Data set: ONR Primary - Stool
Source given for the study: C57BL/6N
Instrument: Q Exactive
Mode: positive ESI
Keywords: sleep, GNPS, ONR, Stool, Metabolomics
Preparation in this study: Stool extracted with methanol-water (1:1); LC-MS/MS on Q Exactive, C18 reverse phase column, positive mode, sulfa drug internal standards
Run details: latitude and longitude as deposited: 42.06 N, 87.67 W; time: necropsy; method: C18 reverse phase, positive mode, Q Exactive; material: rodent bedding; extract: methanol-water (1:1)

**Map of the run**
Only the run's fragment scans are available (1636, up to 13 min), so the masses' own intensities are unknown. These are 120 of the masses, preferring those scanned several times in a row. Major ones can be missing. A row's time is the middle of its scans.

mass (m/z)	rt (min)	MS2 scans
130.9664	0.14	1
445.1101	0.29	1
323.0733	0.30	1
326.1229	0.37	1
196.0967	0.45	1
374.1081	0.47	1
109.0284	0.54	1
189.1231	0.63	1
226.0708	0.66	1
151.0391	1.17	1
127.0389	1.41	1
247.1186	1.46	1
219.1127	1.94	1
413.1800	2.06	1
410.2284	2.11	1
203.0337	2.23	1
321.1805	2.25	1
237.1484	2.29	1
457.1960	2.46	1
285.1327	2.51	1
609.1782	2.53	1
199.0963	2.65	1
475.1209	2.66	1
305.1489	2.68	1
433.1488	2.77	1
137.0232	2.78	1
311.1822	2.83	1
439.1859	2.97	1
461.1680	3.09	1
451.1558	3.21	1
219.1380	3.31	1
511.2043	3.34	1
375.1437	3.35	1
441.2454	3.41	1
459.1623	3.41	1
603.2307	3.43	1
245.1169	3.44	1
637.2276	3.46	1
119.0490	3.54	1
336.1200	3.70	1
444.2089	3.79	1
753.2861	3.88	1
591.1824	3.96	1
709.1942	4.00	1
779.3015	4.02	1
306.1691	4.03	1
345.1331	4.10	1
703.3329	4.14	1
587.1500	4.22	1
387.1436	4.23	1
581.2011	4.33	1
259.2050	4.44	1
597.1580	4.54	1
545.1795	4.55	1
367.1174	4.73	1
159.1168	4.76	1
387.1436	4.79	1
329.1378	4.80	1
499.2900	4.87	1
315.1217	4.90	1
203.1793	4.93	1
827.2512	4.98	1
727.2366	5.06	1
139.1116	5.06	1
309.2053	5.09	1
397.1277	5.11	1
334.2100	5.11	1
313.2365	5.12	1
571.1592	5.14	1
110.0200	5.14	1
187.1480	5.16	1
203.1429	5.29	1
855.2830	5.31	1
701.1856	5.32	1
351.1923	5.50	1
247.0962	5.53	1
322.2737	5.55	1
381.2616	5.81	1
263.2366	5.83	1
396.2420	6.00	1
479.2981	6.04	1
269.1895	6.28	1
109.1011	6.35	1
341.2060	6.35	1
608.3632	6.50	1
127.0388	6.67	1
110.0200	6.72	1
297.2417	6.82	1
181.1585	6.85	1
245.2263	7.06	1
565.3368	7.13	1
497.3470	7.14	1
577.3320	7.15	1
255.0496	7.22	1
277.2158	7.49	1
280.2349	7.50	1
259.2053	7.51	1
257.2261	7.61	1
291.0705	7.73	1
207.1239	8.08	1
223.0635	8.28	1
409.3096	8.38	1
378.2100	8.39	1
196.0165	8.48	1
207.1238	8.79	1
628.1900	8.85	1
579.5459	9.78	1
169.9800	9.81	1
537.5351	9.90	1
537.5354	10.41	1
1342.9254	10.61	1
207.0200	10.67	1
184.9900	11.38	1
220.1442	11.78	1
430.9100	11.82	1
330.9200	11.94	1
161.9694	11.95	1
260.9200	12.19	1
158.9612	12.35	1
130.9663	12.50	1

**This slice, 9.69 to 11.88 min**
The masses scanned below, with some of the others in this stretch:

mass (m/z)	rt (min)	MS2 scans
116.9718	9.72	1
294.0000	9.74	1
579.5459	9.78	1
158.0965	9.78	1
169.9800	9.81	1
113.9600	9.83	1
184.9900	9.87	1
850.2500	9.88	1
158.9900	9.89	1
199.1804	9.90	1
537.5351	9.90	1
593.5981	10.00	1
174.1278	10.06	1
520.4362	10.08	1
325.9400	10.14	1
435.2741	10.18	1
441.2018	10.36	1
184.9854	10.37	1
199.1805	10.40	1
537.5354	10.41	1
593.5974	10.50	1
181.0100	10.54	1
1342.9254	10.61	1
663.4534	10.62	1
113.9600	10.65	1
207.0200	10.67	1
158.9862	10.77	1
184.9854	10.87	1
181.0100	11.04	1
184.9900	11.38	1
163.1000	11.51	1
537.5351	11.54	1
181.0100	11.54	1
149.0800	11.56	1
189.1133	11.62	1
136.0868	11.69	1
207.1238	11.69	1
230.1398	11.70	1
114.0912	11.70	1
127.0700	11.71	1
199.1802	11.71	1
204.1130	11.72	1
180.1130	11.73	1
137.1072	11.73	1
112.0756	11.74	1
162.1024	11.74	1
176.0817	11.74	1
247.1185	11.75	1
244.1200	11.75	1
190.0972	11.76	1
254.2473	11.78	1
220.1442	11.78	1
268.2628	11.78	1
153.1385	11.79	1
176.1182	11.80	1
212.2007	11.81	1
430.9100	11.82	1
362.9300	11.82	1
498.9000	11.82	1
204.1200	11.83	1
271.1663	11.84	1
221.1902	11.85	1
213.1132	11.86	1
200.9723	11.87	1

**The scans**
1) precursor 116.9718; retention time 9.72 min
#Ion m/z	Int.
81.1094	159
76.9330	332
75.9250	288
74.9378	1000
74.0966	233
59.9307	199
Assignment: Reads as inorganic or metal-containing ion.

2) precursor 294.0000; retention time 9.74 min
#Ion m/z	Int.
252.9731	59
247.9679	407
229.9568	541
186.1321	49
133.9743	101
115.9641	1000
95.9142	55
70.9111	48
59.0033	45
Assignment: Reads as inorganic or metal-containing ion.

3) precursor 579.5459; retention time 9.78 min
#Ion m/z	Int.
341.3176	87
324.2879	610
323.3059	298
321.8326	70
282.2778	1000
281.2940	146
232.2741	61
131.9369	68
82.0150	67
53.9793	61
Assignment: Ion C36H71N2O3+, likely [M+H]+ of C36H70N2O3; structure open.

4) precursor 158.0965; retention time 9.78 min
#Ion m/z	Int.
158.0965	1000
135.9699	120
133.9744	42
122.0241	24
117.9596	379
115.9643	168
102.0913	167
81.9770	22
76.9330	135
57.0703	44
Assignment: Reads as inorganic or metal-containing ion.

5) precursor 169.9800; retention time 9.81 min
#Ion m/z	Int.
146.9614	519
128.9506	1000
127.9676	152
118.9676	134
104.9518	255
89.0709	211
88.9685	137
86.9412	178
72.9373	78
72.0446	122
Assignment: Reads as inorganic or metal-containing ion.

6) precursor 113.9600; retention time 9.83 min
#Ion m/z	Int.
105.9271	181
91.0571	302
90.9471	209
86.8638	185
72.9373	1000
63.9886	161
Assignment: Reads as inorganic or metal-containing ion.

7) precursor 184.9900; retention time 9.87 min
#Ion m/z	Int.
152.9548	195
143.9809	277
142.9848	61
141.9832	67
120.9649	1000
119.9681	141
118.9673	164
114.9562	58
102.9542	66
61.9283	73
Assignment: Reads as inorganic or metal-containing ion.

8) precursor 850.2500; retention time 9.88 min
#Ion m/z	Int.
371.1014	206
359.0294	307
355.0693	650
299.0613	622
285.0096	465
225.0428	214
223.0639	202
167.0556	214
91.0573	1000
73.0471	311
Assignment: Reads as siloxane background ion.

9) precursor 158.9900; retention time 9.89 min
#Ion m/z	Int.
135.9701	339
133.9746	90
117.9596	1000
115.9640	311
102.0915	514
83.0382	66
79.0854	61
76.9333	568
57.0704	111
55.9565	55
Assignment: Reads as inorganic or metal-containing ion.

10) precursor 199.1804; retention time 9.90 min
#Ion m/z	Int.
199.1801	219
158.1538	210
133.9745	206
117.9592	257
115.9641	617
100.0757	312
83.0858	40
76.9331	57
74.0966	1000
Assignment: Ion C11H23N2O+, likely [M+H]+ of C11H22N2O; structure open. Likely class: Organic carbonic acids and derivatives.
Possible structures for C11H22N2O [M+H]+ (probability): 3-cyclohexyl-1,1-diethylurea, CCN(CC)C(=O)NC1CCCCC1: 0.19; not listed: 0.81
Peak formulas, by exact mass: 74.0966: C4H12N+; 100.0757: C5H10NO+ (loss of C6H13N); 158.1538: C9H20NO+ (loss of C2H3N); 199.1801: precursor

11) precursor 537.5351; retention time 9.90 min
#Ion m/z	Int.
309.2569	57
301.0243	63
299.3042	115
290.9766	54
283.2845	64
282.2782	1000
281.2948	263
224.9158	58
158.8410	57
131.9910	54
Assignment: Tentatively N-[2-(hexadecanoylamino)ethyl]hexadecanamide, CCCCCCCCCCCCCCCC(=O)NCCNC(=O)CCCCCCCCCCCCCCC or a related isomer (C34H68N2O2, [M+H]+). Likely class: Fatty Acyls.
Peak formulas, by exact mass: 281.2948: C18H37N2+; 282.2782: C18H36NO+

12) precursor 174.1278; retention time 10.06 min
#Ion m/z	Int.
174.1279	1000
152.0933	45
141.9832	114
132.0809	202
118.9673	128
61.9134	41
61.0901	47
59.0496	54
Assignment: Ion formula C12H16N+; adduct and structure open. A better scan would help confirm this.

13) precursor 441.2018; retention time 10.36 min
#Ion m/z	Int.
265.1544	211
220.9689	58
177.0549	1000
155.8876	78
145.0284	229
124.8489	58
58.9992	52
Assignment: [M+H]+ of C24H28N2O6: Diferuloyl putrescine, COc1cc(C=CC(=O)NCCCCNC(=O)C=Cc2ccc(O)c(OC)c2)ccc1O.
Possible structures for C24H28N2O6 [M+H]+ (probability): Diferuloyl putrescine, COc1cc(C=CC(=O)NCCCCNC(=O)C=Cc2ccc(O)c(OC)c2)ccc1O: 0.92; not listed: 0.08
Peak formulas, by exact mass: 145.0284: C9H5O2+; 177.0549: C10H9O3+ feruloyl acylium; 265.1544: C14H21N2O3+ (*NCCCCNC(=O)C=Cc1ccc(O)c(OC)c1)

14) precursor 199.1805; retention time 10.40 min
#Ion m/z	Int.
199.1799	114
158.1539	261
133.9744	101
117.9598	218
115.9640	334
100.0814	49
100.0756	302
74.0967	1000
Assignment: Ion C11H23N2O+, likely [M+H]+ of C11H22N2O; structure open. Likely class: Organic carbonic acids and derivatives.
Possible structures for C11H22N2O [M+H]+ (probability): 3-cyclohexyl-1,1-diethylurea, CCN(CC)C(=O)NC1CCCCC1: 0.19; not listed: 0.81
Peak formulas, by exact mass: 74.0967: C4H12N+; 100.0756: C5H10NO+ (loss of C6H13N); 158.1539: C9H20NO+ (loss of C2H3N); 199.1799: precursor

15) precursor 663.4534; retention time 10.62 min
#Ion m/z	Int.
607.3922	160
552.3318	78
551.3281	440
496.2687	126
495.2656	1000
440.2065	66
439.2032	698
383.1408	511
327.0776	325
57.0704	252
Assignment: Ion formula C42H64O4P+; adduct and structure open.
Peak formulas, by exact mass: 57.0704: C4H9+; 327.0776: C18H16O4P+; 383.1408: C22H24O4P+; 439.2032: C26H32O4P+; 495.2656: C30H40O4P+; 551.3281: C34H48O4P+; 607.3922: C38H56O4P+ (loss of C4H8)

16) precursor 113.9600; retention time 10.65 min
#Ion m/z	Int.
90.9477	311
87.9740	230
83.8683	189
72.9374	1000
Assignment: Reads as inorganic or metal-containing ion.

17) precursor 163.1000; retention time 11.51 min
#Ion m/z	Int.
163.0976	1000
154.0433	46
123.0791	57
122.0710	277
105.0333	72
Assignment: Ion formula C8H11N4+; adduct and structure open.
Peak formulas, by exact mass: 122.0710: C6H8N3+ (loss of C2H3N); 123.0791: C6H9N3+•; 163.0976: precursor

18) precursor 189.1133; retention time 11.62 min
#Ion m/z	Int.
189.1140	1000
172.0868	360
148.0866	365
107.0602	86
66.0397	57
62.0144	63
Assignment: Ion formula C10H13N4+; adduct and structure open.
Peak formulas, by exact mass: 107.0602: C6H7N2+ (loss of C4H6N2); 148.0866: C8H10N3+ (loss of C2H3N); 172.0868: C10H10N3+ (loss of NH3); 189.1140: precursor

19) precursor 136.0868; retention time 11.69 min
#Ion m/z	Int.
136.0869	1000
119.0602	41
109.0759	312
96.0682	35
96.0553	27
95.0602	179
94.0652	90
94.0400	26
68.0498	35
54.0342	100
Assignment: Ion formula C7H10N3+; adduct and structure open.
Peak formulas, by exact mass: 54.0342: C3H4N+ (loss of C4H6N2); 68.0498: C4H6N+ (loss of C3H4N2); 94.0400: C4H4N3+ (loss of C3H6); 94.0652: C6H8N+ (loss of CH2N2); 95.0602: C5H7N2+ (loss of C2H3N); 96.0553: C4H6N3+ (loss of C3H4); 109.0759: C6H9N2+ (loss of HCN); 119.0602: C7H7N2+ (loss of NH3); 136.0869: precursor

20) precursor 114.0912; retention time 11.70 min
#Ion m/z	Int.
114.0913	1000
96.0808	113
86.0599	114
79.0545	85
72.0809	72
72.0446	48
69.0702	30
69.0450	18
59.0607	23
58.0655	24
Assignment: Ion formula C6H12NO+; adduct and structure open.
Peak formulas, by exact mass: 58.0655: C3H8N+ (loss of C3H4O); 69.0702: C5H9+ (loss of CH3NO); 72.0446: C3H6NO+ (loss of C3H6); 72.0809: C4H10N+ (loss of C2H2O); 79.0545: C6H7+ (loss of H2O + NH3); 86.0599: C4H8NO+ (loss of C2H4); 96.0808: C6H10N+ (loss of H2O); 114.0913: precursor

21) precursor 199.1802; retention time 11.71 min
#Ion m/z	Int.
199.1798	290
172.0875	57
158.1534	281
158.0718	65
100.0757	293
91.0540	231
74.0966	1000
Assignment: Ion C11H23N2O+, likely [M+H]+ of C11H22N2O; structure open. Likely class: Organic carbonic acids and derivatives.
Possible structures for C11H22N2O [M+H]+ (probability): 3-cyclohexyl-1,1-diethylurea, CCN(CC)C(=O)NC1CCCCC1: 0.15; not listed: 0.85
Peak formulas, by exact mass: 74.0966: C4H12N+; 91.0540: C7H7+; 100.0757: C5H10NO+ (loss of C6H13N); 158.1534: C9H20NO+ (loss of C2H3N); 199.1798: precursor

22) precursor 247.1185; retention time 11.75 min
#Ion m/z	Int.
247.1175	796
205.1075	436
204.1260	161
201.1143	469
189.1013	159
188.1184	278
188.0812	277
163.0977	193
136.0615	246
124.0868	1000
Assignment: Ion formula C12H15N4O2+; adduct and structure open.
Peak formulas, by exact mass: 124.0868: C6H10N3+; 163.0977: C8H11N4+ (loss of C4H4O2); 188.0812: C10H10N3O+ (loss of C2H5NO); 188.1184: C11H14N3+ (loss of CHNO2); 189.1013: C11H13N2O+ (loss of CH2N2O); 201.1143: C11H13N4+ (loss of CH2O2); 205.1075: C10H13N4O+ (loss of C2H2O); 247.1175: precursor

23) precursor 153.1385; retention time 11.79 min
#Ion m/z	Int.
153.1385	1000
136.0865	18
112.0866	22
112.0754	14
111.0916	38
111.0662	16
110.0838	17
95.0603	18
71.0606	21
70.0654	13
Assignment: Ion formula C9H17N2+; adduct and structure open.
Peak formulas, by exact mass: 70.0654: C4H8N+ (loss of C5H9N); 71.0606: C3H7N2+ (loss of C6H10); 95.0603: C5H7N2+ (loss of C4H10); 111.0916: C6H11N2+ (loss of C3H6); 153.1385: precursor

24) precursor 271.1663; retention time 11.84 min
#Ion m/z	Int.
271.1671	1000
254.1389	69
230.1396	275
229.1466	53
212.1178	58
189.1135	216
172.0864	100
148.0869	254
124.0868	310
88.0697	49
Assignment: Ion formula probably C14H19N6+.
Peak formulas, by exact mass: 124.0868: C6H10N3+; 148.0869: C8H10N3+; 172.0864: C10H10N3+ (loss of C4H9N3); 189.1135: C10H13N4+ (loss of C4H6N2); 212.1178: C13H14N3+ (loss of CH5N3); 230.1396: C12H16N5+ (loss of C2H3N); 254.1389: C14H16N5+ (loss of NH3); 271.1671: precursor

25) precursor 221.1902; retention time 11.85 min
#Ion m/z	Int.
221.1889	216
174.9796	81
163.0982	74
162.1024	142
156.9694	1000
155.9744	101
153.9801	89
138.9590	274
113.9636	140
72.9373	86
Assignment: Reads as inorganic or metal-containing ion.

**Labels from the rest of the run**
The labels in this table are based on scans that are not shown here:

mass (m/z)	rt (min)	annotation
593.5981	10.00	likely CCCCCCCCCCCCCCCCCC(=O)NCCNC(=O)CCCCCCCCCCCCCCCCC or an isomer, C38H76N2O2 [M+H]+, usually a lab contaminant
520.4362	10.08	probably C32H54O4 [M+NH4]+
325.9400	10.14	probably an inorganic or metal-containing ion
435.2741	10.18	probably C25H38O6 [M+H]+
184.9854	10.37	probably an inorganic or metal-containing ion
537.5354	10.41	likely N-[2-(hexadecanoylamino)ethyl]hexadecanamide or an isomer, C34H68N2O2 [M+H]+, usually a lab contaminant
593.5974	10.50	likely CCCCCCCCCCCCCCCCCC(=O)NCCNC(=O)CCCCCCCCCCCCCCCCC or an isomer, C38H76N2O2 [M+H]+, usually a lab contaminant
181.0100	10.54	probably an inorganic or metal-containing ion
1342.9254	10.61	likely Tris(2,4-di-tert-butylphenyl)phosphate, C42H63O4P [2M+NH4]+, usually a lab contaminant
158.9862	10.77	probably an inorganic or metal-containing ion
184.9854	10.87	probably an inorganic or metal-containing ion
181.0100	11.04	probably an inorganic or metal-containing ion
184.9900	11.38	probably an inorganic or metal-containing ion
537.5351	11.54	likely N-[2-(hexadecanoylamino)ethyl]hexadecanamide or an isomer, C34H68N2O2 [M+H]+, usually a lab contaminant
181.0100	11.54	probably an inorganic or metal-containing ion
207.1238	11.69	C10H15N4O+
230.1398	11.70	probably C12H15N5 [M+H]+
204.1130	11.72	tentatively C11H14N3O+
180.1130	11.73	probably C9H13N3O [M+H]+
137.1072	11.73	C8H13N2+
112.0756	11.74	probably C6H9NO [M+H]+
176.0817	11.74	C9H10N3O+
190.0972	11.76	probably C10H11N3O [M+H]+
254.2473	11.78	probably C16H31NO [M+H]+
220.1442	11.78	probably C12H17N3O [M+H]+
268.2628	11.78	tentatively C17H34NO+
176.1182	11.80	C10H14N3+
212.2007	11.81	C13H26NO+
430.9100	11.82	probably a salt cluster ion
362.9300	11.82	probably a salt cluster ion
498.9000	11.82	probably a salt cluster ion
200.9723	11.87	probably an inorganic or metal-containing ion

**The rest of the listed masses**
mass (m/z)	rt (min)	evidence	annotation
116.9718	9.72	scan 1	probably an inorganic or metal-containing ion
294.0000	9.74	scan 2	probably an inorganic or metal-containing ion
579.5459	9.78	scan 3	probably C36H70N2O3 [M+H]+
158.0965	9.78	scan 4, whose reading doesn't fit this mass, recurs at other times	unassigned (perhaps background, or a peak's tail)
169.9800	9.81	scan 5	probably an inorganic or metal-containing ion
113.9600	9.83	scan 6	probably an inorganic or metal-containing ion
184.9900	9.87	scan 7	probably an inorganic or metal-containing ion
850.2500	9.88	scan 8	probably a siloxane background ion
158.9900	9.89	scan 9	probably an inorganic or metal-containing ion
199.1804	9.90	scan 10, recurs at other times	probably C11H22N2O [M+H]+ (perhaps background, or a peak's tail)
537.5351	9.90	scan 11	tentatively N-[2-(hexadecanoylamino)ethyl]hexadecanamide or an isomer, C34H68N2O2 [M+H]+, usually a lab contaminant
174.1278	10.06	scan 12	probably C12H16N+
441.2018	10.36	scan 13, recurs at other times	Diferuloyl putrescine, C24H28N2O6 [M+H]+ (perhaps background, or a peak's tail)
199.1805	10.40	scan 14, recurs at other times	probably C11H22N2O [M+H]+ (perhaps background, or a peak's tail)
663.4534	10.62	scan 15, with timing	probably [M+H]+ of the molecule that gives 1342.9254 (likely Tris(2,4-di-tert-butylphenyl)phosphate), usually a lab contaminant
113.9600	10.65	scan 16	probably an inorganic or metal-containing ion
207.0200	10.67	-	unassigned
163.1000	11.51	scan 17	C8H11N4+
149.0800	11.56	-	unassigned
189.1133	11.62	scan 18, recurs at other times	C10H13N4+ (perhaps background, or a peak's tail)
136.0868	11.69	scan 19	C7H10N3+
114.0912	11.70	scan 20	C6H12NO+
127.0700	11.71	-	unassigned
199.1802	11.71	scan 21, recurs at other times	probably C11H22N2O [M+H]+ (perhaps background, or a peak's tail)
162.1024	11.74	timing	probably [M+H-H2O]+ of the molecule that gives 180.1130 (C9H13N3O)
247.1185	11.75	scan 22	C12H15N4O2+
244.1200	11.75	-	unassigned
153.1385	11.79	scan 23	C9H17N2+
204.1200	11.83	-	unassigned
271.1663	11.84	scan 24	tentatively C14H19N6+
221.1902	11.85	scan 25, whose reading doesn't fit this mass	unassigned
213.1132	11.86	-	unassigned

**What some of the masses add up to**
- At 10.61 min, 2 masses probably come from one molecule, likely Tris(2,4-di-tert-butylphenyl)phosphate (C42H63O4P), usually a lab contaminant: 1342.9254 [2M+NH4]+ and 663.4534 [M+H]+.
- At 11.73 min, 2 masses probably come from one molecule, C9H13N3O: 180.1130 [M+H]+ and 162.1024 [M+H-H2O]+.